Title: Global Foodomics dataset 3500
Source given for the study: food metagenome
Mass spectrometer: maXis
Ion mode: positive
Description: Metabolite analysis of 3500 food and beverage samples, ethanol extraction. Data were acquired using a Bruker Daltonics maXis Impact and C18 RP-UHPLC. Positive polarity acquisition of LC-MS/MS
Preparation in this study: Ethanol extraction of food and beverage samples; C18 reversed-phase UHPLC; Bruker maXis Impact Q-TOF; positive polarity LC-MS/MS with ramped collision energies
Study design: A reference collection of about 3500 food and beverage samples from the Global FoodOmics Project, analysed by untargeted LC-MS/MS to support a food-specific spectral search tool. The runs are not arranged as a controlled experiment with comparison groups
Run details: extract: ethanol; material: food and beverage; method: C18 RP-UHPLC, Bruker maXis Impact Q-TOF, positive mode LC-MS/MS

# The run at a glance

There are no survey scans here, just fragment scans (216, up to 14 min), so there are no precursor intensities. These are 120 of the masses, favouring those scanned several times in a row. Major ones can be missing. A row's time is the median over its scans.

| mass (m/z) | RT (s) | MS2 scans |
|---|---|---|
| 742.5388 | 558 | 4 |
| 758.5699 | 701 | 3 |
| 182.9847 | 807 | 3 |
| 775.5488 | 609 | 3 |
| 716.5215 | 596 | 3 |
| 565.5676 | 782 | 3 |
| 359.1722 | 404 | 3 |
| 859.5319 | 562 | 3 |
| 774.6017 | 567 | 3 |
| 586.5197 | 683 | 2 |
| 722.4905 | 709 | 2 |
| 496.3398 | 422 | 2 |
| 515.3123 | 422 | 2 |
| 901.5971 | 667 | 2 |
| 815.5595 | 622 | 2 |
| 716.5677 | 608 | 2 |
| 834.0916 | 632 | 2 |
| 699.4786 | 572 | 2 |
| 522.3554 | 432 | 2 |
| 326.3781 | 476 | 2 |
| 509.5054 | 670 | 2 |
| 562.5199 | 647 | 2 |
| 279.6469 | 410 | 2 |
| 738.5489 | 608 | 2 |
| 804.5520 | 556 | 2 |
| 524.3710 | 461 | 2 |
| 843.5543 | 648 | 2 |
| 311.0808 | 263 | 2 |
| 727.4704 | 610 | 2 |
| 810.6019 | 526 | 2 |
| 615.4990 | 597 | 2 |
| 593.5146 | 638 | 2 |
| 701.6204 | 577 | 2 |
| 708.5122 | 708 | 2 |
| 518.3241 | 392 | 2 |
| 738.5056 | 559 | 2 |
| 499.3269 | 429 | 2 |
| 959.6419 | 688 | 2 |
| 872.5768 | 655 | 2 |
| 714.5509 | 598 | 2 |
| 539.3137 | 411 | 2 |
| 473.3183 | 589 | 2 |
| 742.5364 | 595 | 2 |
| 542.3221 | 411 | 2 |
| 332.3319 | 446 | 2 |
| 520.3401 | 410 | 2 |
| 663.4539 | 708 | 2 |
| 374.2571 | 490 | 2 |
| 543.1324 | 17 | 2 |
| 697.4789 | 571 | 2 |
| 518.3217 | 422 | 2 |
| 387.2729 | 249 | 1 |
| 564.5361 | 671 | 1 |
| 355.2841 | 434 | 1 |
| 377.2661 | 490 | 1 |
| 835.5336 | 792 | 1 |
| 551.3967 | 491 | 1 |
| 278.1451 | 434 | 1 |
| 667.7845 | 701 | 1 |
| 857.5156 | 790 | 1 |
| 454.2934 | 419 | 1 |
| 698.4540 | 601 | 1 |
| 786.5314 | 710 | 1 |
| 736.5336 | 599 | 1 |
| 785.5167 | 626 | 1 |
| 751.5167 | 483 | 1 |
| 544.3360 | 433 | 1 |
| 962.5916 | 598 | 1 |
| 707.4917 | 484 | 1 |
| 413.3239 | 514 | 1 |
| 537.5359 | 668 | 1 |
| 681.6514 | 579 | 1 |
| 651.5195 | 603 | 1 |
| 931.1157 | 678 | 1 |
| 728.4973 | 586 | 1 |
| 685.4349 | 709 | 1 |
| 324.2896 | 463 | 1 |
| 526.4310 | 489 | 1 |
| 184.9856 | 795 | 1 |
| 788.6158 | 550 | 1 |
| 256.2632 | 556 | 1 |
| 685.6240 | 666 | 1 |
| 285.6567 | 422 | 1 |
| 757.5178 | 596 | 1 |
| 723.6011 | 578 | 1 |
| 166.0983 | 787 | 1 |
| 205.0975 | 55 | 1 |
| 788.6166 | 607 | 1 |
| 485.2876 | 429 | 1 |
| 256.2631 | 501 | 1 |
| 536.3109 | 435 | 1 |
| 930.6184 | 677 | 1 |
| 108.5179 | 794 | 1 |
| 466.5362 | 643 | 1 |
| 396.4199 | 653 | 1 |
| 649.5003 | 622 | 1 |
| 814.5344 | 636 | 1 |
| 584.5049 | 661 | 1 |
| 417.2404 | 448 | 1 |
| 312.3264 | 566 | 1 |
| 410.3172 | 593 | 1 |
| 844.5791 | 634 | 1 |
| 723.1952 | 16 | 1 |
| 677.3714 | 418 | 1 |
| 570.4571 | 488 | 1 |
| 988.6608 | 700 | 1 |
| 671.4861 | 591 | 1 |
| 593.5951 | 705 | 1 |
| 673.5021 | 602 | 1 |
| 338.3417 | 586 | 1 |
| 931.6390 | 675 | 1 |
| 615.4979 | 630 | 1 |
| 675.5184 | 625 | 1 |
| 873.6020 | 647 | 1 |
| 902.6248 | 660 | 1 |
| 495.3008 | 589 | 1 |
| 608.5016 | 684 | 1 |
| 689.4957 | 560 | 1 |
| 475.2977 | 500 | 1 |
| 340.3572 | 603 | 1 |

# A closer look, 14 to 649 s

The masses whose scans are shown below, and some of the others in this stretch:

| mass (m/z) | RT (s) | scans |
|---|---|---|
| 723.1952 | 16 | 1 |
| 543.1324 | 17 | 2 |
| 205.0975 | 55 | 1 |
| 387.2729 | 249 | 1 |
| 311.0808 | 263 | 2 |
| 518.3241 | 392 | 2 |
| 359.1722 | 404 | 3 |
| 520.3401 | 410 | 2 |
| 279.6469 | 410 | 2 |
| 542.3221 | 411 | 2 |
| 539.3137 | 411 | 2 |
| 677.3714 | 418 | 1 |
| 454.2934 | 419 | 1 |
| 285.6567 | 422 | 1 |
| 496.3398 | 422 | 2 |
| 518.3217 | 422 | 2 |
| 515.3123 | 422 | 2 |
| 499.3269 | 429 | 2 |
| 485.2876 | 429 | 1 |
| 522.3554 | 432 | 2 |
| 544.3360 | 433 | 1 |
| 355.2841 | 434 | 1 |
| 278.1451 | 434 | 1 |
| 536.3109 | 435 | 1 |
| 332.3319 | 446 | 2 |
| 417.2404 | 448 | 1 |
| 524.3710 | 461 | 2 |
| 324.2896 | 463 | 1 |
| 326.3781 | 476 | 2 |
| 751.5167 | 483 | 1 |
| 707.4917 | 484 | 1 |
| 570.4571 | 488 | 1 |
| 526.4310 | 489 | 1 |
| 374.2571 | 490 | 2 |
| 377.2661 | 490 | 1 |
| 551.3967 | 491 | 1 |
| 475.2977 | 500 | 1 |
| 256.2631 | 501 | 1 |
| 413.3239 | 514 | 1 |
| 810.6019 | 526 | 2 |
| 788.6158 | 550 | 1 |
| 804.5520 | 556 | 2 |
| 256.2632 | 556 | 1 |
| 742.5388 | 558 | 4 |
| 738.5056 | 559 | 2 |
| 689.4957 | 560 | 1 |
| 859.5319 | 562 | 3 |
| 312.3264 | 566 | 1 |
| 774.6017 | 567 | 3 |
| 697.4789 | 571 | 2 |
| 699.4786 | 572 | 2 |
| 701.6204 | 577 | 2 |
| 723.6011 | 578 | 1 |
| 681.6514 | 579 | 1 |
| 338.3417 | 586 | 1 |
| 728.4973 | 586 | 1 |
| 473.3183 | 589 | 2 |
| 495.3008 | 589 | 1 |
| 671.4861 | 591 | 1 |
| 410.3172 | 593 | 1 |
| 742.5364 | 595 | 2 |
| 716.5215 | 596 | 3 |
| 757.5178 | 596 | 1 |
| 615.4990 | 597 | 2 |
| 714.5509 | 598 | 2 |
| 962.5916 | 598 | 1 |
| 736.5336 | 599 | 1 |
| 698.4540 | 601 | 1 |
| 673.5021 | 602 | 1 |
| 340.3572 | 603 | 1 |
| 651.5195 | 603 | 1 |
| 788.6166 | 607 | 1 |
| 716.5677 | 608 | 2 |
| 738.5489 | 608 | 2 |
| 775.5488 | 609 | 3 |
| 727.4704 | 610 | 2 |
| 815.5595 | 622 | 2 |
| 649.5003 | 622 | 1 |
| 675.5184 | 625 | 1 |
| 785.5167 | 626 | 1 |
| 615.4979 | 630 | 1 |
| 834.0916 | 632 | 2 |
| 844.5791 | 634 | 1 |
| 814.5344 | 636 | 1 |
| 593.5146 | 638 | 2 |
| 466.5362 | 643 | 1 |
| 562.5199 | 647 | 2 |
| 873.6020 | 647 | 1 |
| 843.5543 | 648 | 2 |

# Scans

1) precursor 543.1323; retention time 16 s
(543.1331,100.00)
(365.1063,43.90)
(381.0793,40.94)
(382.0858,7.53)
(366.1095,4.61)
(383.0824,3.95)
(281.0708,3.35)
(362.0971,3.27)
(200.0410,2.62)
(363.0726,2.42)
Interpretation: Likely formula C21H28O15 ([M+Na]+, ion C21H28NaO15+).

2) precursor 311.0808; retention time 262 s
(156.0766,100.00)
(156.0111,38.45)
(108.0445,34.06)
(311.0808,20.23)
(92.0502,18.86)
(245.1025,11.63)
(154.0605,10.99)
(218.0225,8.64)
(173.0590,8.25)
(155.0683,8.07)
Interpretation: [M+H]+ of C12H14N4O4S, probably Sulfadimethoxine, COc1cc(NS(=O)(=O)c2ccc(N)cc2)nc(OC)n1. Class: Benzene and substituted derivatives.
Ranked candidates for C12H14N4O4S [M+H]+:
Sulfadimethoxine, COc1cc(NS(=O)(=O)c2ccc(N)cc2)nc(OC)n1 (0.79)
sulphamoprine, COc1cc(OC)nc(NS(=O)(=O)c2ccc(N)cc2)n1 (0.09)
Sulfadoxine, COc1ncnc(NS(=O)(=O)c2ccc(N)cc2)c1OC (0.05)
something else (0.07)

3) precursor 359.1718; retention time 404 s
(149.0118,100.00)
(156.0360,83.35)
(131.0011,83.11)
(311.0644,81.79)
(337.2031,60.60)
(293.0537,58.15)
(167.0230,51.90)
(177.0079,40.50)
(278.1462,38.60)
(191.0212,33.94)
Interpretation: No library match. No formula scored well.

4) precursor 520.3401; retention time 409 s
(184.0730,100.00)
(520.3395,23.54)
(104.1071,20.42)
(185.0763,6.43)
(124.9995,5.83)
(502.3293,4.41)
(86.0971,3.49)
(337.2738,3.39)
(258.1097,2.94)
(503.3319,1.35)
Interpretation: LPC 18:2, C26H50NO7P, [M+H]+; lysophosphatidylcholine by its class-specific fragments. The chain is known only by its carbons and double bonds.

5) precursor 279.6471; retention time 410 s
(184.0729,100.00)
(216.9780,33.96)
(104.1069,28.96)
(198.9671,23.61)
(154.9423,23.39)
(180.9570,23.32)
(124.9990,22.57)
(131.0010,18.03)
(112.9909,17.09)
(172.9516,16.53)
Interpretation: Reads as inorganic or metal-containing ion. A better scan would help confirm this.

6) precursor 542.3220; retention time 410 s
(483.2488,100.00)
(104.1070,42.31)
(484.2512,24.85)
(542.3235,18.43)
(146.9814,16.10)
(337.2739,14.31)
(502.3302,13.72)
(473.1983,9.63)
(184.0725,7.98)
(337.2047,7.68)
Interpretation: Appears at about the same time as scan 4, and the two masses fit one molecule, C26H50NO7P, as [M+H]+ there and [M+Na]+ here. That would make the ion C26H50NNaO7P+.

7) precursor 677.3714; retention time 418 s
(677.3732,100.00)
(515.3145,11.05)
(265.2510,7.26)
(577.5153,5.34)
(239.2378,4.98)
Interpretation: Tentative composition C31H58NaO14+.

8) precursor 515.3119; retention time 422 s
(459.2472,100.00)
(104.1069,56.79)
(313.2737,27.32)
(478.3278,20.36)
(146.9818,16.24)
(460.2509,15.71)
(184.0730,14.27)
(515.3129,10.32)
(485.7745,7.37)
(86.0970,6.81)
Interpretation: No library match. No formula scored well. Fragments with one fitting formula: 104.1069 C5H14NO+, 86.0970 C5H12N+. Commonly read as 104.1069 (choline), though other structures fit.

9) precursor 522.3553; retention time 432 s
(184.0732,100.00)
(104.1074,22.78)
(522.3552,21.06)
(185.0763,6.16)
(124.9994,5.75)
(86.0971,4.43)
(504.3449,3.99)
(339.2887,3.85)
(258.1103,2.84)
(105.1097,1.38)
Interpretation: lysophosphatidylcholine; LPC 18:1; C26H52NO7P; [M+H]+. Double-bond position and branching are not determined.

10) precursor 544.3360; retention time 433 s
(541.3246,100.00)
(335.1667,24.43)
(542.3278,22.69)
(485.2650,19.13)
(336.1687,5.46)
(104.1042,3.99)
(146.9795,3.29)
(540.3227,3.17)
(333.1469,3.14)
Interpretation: Appears at about the same time as scan 9, and the two masses fit one molecule, C26H52NO7P, as [M+H]+ there and [M+Na]+ here. So this ion is probably C26H52NNaO7P+.

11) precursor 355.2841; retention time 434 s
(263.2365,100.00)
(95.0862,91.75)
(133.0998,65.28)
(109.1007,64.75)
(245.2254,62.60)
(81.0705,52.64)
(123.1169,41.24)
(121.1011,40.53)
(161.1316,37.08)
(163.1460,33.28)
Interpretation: Likely formula C21H38O4 ([M+H]+, ion C21H39O4+).

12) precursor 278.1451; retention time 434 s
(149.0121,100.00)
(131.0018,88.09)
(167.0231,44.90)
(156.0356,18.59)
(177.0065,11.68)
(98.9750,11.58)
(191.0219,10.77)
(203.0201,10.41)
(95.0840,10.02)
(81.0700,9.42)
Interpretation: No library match. No formula scored well.

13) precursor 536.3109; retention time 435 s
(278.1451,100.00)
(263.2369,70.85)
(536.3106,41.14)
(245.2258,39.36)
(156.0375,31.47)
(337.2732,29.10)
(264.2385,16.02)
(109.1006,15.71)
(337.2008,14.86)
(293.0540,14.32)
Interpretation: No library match. No formula scored well.

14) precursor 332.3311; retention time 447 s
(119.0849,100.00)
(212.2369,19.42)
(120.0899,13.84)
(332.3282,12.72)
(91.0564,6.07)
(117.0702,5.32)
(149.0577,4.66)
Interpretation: [M]+ of C23H42N; probably dodecyl-[(4-ethylphenyl)methyl]-dimethylazanium, CCCCCCCCCCCC[N+](C)(C)Cc1ccc(CC)cc1 or a near isomer. Class: Benzene and substituted derivatives.

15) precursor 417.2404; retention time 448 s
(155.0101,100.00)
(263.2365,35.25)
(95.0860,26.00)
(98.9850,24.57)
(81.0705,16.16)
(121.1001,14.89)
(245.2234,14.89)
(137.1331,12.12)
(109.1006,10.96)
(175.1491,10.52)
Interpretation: Tentative composition C21H38O6P+.
Ranked candidates for C21H37O6P [M+H]+:
CPA(18:2(9Z,12Z)/0:0), CCCCCC=CCC=CCCCCCCCC(=O)OCC1COP(=O)(O)O1 (0.43)
something else (0.57)

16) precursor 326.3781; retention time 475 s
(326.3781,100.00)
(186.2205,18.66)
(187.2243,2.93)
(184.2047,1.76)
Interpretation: Composition C22H48N+; not identified further. A better scan would help confirm this.

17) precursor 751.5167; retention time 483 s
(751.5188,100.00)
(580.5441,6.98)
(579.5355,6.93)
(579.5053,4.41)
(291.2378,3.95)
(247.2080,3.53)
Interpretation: Tentative composition C41H75NaO8P+. The selected precursor is its M+2 isotope peak.

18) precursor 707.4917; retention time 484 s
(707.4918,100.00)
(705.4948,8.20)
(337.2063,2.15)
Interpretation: Composition C35H72NaO12+; not identified further. Another ion of the same compound would help confirm this.

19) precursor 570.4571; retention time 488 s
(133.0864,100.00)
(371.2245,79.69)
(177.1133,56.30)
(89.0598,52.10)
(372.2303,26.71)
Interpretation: Likely formula C29H60O9 ([M+NH4]+, ion C29H64NO9+).

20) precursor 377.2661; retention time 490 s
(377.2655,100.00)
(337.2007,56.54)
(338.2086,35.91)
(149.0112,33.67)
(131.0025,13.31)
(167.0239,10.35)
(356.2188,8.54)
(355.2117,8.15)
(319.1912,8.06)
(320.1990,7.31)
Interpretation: Composition C21H38NaO4+; not identified further. Another ion of the same compound would help confirm this. Much of the strong signal is not assigned to this ion.

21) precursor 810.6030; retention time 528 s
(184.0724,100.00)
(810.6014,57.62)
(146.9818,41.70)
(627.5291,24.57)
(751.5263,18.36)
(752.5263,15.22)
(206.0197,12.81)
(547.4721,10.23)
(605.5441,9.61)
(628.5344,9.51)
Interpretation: Tentative composition C46H85NO8P+. Class: Glycerophospholipids. A better scan would help confirm this.

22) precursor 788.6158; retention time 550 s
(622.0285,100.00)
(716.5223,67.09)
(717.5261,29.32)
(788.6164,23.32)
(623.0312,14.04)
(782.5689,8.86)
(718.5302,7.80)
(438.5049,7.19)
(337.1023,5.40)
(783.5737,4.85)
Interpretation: Tentative composition C44H87NO8P+.

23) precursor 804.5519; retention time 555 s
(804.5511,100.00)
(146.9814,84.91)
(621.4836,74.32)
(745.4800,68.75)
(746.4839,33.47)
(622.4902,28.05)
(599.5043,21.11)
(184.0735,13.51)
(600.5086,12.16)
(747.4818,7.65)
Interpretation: A weak lead: PC 36:4, C44H80NO8P, [M+Na]+.

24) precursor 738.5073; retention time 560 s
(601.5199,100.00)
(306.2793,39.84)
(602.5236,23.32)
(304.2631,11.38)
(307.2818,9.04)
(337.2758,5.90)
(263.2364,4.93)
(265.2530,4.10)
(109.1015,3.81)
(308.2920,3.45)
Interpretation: Likely formula C39H74NO8P ([M+Na]+, ion C39H74NNaO8P+). Class: Glycerophospholipids.

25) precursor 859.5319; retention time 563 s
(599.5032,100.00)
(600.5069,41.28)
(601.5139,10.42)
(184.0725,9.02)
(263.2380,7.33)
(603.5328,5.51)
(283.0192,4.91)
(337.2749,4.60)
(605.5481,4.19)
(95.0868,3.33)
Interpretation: A weak lead: PI 36:4, C45H79O13P, [M+H]+.

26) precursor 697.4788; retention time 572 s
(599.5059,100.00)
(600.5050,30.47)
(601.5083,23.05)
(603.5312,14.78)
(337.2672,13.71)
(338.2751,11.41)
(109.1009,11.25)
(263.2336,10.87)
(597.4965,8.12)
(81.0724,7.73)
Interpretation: Likely formula C39H69O8P ([M+H]+, ion C39H70O8P+). Class: Glycerophospholipids. A better scan would help confirm this.
Ranked candidates for C39H69O8P [M+H]+:
CCC=CCC=CCC=CCCCCCCCC(=O)OC(COC(=O)CCCCCCCC=CCCCCCC)COP(=O)(O)OCC (0.12)
CCC=CCC=CCC=CCCCCCCCCCC(=O)OC(COC(=O)CCCCCCCC=CCCCC)COP(=O)(O)OCC (0.06)
CCCC=CCC=CCCCCCCCC(=O)OCC(COP(=O)(O)OCC)OC(=O)CCCCCCCC=CCC=CCCCCC (0.04)
CCC=CCC=CCC=CCCCCCC(=O)OC(COC(=O)CCCCCCCC=CCCCCCCCC)COP(=O)(O)OCC (0.03)
something else (0.75)

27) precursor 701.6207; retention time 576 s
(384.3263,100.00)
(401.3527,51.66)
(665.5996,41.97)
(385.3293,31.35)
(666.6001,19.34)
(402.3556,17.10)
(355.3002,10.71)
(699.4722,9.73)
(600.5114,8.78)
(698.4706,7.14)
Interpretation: Tentative composition C44H81N2O4+. Class: Fatty Acyls.
Ranked candidates for C44H80N2O4 [M+H]+:
CCCCCCC(O)CCCCCCCCCCC(=O)NCc1cccc(CNC(=O)CCCCCCCCCCC(O)CCCCCC)c1 (0.28)
CCCCCCC(O)CCCCCCCCCCC(=O)NCc1ccc(CNC(=O)CCCCCCCCCCC(O)CCCCCC)cc1 (0.17)
CCCCCCCC(O)CCCCCCCCCC(=O)NCc1cccc(CNC(=O)CCCCCCCCCC(O)CCCCCCC)c1 (0.03)
something else (0.52)

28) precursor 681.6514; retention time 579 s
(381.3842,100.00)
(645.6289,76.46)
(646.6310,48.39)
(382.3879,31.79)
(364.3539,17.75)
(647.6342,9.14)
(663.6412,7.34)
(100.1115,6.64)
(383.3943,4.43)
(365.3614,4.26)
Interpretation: Tentatively CCCCCCC(O)CCCCCCCCCCC(=O)NCCCCCCNC(=O)CCCCCCCCCCC(O)CCCCCC or a related isomer (C42H84N2O4, [M+H]+). Class: Fatty Acyls.

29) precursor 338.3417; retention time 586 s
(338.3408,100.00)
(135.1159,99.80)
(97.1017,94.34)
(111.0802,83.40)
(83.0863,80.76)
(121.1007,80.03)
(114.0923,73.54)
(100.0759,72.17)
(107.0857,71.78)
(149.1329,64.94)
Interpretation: Composition C22H44NO+; not identified further. Class: Fatty Acyls.

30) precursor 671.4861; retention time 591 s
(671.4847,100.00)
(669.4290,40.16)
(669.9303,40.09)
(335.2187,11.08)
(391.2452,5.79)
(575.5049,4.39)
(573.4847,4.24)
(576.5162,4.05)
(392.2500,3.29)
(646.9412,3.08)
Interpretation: Tentative composition C39H68NaO7+. A better scan would help confirm this.

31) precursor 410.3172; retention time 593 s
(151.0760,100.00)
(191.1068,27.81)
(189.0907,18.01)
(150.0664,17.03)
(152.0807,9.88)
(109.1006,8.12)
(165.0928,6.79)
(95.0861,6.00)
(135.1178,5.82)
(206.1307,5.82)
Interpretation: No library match. No formula scored well. Fragments with one fitting formula: 151.0760 C9H11O2+, 95.0861 C7H11+.

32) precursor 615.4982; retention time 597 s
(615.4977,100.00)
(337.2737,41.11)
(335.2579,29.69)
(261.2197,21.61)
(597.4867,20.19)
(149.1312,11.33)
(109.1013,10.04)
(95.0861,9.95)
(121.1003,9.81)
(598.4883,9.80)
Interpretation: Likely formula C39H66O5 ([M+H]+, ion C39H67O5+). A better scan would help confirm this.

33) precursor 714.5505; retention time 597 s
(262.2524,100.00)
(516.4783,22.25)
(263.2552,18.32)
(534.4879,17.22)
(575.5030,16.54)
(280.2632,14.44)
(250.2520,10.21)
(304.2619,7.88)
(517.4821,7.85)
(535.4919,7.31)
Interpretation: A weak lead: HexCer 34:2;O3, C40H75NO9, [M+H]+.

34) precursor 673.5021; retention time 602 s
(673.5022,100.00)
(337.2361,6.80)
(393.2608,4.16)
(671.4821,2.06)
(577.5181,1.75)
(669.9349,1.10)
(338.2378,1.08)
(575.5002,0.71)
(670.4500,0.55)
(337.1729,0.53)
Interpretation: Tentative composition C39H70NaO7+.

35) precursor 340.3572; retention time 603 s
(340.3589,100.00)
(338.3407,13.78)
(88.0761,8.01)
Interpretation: Likely formula C22H45NO ([M+H]+, ion C22H46NO+).

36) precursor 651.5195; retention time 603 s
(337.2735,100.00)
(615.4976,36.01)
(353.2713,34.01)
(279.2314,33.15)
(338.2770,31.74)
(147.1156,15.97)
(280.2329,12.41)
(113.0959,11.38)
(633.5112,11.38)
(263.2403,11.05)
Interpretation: Tentative composition C39H71O7+.

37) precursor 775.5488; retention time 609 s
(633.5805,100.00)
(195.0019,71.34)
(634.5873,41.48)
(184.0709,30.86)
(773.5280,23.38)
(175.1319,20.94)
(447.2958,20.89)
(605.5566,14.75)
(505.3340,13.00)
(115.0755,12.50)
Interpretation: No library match. No formula scored well. Fragments with one fitting formula: 115.0755 C6H11O2+.

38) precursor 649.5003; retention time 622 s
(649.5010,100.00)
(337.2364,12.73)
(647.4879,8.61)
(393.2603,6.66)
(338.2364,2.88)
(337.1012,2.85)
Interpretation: Tentative composition C37H70NaO7+.

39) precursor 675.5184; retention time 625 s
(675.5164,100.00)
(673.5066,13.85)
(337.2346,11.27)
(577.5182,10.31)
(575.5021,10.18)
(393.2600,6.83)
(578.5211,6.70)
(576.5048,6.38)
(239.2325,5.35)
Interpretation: Composition C39H72NaO7+; not identified further.

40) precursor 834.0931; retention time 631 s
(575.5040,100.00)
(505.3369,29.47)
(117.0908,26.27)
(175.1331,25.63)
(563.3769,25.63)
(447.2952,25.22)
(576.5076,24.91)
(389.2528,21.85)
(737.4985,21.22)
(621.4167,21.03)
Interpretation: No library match. No formula scored well. Fragments with one fitting formula: 117.0908 C6H13O2+.

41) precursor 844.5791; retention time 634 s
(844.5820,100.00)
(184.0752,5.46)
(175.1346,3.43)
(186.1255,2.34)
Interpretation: Tentative composition C47H84NNaO8P+. Another ion of the same compound would help confirm this.

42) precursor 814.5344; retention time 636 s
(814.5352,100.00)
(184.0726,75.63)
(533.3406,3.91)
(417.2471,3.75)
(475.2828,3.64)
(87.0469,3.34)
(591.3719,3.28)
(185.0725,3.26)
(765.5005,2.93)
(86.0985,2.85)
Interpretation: Composition C47H77NO8P+; not identified further. Class: Glycerophospholipids. A better scan would help confirm this.

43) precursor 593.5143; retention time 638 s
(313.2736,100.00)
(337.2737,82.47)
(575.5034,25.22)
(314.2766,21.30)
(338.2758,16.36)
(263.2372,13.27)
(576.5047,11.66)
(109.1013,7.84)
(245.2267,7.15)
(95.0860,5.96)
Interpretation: Tentative composition C37H69O5+.

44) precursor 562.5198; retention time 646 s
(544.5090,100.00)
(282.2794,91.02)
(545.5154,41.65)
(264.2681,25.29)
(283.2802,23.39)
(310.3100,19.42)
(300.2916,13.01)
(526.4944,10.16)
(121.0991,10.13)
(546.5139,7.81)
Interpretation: A weak lead: Cer 36:3;O2, C36H67NO3, [M+H]+.

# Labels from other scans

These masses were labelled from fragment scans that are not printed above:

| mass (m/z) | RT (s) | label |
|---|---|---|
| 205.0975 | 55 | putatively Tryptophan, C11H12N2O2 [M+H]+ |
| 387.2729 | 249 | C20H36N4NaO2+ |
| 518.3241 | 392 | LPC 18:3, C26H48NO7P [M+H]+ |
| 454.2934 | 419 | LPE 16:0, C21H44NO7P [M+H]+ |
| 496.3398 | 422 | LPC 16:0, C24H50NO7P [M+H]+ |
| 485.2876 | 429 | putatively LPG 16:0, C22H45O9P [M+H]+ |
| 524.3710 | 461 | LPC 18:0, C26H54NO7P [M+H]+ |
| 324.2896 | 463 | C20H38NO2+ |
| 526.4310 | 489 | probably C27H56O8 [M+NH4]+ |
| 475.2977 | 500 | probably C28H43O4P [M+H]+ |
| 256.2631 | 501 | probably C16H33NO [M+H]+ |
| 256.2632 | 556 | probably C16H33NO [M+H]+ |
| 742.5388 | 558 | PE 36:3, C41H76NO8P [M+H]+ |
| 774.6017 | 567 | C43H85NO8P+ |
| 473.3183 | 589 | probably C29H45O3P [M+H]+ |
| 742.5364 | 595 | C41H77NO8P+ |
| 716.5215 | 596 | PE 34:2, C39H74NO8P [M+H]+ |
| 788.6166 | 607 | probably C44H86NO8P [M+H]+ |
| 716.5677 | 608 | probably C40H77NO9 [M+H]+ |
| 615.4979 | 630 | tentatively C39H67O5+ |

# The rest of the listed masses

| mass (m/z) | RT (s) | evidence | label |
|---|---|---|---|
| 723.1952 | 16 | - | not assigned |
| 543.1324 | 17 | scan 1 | probably C21H28O15 [M+Na]+ |
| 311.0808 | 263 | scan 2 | likely Sulfadimethoxine, C12H14N4O4S [M+H]+, often an added standard |
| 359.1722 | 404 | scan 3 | not assigned |
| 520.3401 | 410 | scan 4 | LPC 18:2, C26H50NO7P [M+H]+ |
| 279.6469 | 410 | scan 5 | probably an inorganic or metal-containing ion |
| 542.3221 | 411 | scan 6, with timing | probably [M+Na]+ of the molecule that gives 520.3401 (LPC 18:2) |
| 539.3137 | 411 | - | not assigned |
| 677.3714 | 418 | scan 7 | tentatively C31H58NaO14+ |
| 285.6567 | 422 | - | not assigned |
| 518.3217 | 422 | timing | probably [M+Na]+ of the molecule that gives 496.3398 (LPC 16:0) |
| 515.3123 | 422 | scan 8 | not assigned |
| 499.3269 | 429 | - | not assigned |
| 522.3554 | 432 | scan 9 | LPC 18:1, C26H52NO7P [M+H]+ |
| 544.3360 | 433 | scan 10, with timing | probably [M+Na]+ of the molecule that gives 522.3554 (LPC 18:1) |
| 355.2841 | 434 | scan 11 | probably C21H38O4 [M+H]+ |
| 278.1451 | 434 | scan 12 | not assigned |
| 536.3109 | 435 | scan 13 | not assigned |
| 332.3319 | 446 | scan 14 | likely dodecyl-[(4-ethylphenyl)methyl]-dimethylazanium or an isomer, C23H42N [M]+, usually a lab contaminant |
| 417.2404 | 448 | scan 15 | tentatively C21H38O6P+ |
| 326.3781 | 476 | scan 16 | probably C22H48N+ |
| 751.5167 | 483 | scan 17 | perhaps an isotope peak of C41H75NaO8P+ |
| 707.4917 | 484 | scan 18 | probably C35H72NaO12+ |
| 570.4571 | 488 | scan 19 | probably C29H60O9 [M+NH4]+ |
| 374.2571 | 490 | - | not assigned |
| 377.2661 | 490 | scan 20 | probably C21H38NaO4+ (the spectrum may be mixed) |
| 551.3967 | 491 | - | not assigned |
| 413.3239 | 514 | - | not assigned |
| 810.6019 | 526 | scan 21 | tentatively C46H85NO8P+ |
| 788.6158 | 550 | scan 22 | tentatively C44H87NO8P+ |
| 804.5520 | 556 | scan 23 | tentatively PC 36:4, C44H80NO8P [M+Na]+ |
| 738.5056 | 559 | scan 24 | probably C39H74NO8P [M+Na]+ |
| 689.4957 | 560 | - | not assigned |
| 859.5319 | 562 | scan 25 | tentatively PI 36:4, C45H79O13P [M+H]+ |
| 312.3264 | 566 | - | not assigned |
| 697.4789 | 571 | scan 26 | probably C39H69O8P [M+H]+ |
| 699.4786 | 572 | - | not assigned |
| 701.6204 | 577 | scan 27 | tentatively C44H81N2O4+ |
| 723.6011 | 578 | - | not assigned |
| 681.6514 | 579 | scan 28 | tentatively CCCCCCC(O)CCCCCCCCCCC(=O)NCCCCCCNC(=O)CCCCCCCCCCC(O)CCCCCC or an isomer, C42H84N2O4 [M+H]+, usually a lab contaminant |
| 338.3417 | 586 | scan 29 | C22H44NO+ |
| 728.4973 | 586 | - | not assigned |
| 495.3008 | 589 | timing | probably [M+Na]+ of the molecule that gives 473.3183 (C29H45O3P) |
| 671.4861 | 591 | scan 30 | tentatively C39H68NaO7+ |
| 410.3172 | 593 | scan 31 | not assigned |
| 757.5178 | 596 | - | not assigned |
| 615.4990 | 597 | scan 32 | probably C39H66O5 [M+H]+ |
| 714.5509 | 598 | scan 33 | tentatively HexCer 34:2;O3, C40H75NO9 [M+H]+ |
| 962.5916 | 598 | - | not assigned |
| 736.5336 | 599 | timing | probably [M+Na]+ of the molecule that gives 714.5509 (tentatively HexCer 34:2;O3) |
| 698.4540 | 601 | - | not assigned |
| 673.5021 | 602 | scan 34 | tentatively C39H70NaO7+ |
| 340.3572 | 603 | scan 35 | probably C22H45NO [M+H]+ |
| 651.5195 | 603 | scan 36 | tentatively C39H71O7+ |
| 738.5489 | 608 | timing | probably [M+Na]+ of the molecule that gives 716.5677 (C40H77NO9) |
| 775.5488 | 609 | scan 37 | not assigned |
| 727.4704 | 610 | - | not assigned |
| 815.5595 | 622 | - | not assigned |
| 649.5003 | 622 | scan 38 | tentatively C37H70NaO7+ |
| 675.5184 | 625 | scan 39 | probably C39H72NaO7+ |
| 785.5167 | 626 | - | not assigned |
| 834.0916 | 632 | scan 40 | not assigned |
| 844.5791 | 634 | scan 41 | tentatively C47H84NNaO8P+ |
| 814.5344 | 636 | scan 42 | probably C47H77NO8P+ |
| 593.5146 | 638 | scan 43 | tentatively C37H69O5+ |
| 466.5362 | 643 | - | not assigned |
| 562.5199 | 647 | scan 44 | tentatively Cer 36:3;O2, C36H67NO3 [M+H]+ |
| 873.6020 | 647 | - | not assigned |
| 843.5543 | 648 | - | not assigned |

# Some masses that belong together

- At 410 s, 2 masses probably come from one molecule, LPC 18:2 (C26H50NO7P): 520.3401 [M+H]+ and 542.3221 [M+Na]+.
- At 422 s, 2 masses probably come from one molecule, LPC 16:0 (C24H50NO7P): 496.3398 [M+H]+ and 518.3217 [M+Na]+.
- At 432 s, 2 masses probably come from one molecule, LPC 18:1 (C26H52NO7P): 522.3554 [M+H]+ and 544.3360 [M+Na]+.
- At 589 s, 2 masses probably come from one molecule, C29H45O3P: 473.3183 [M+H]+ and 495.3008 [M+Na]+.
- At 598 s, 2 masses probably come from one molecule, tentatively HexCer 34:2;O3 (C40H75NO9): 714.5509 [M+H]+ and 736.5336 [M+Na]+.
- At 608 s, 2 masses probably come from one molecule, C40H77NO9: 716.5677 [M+H]+ and 738.5489 [M+Na]+.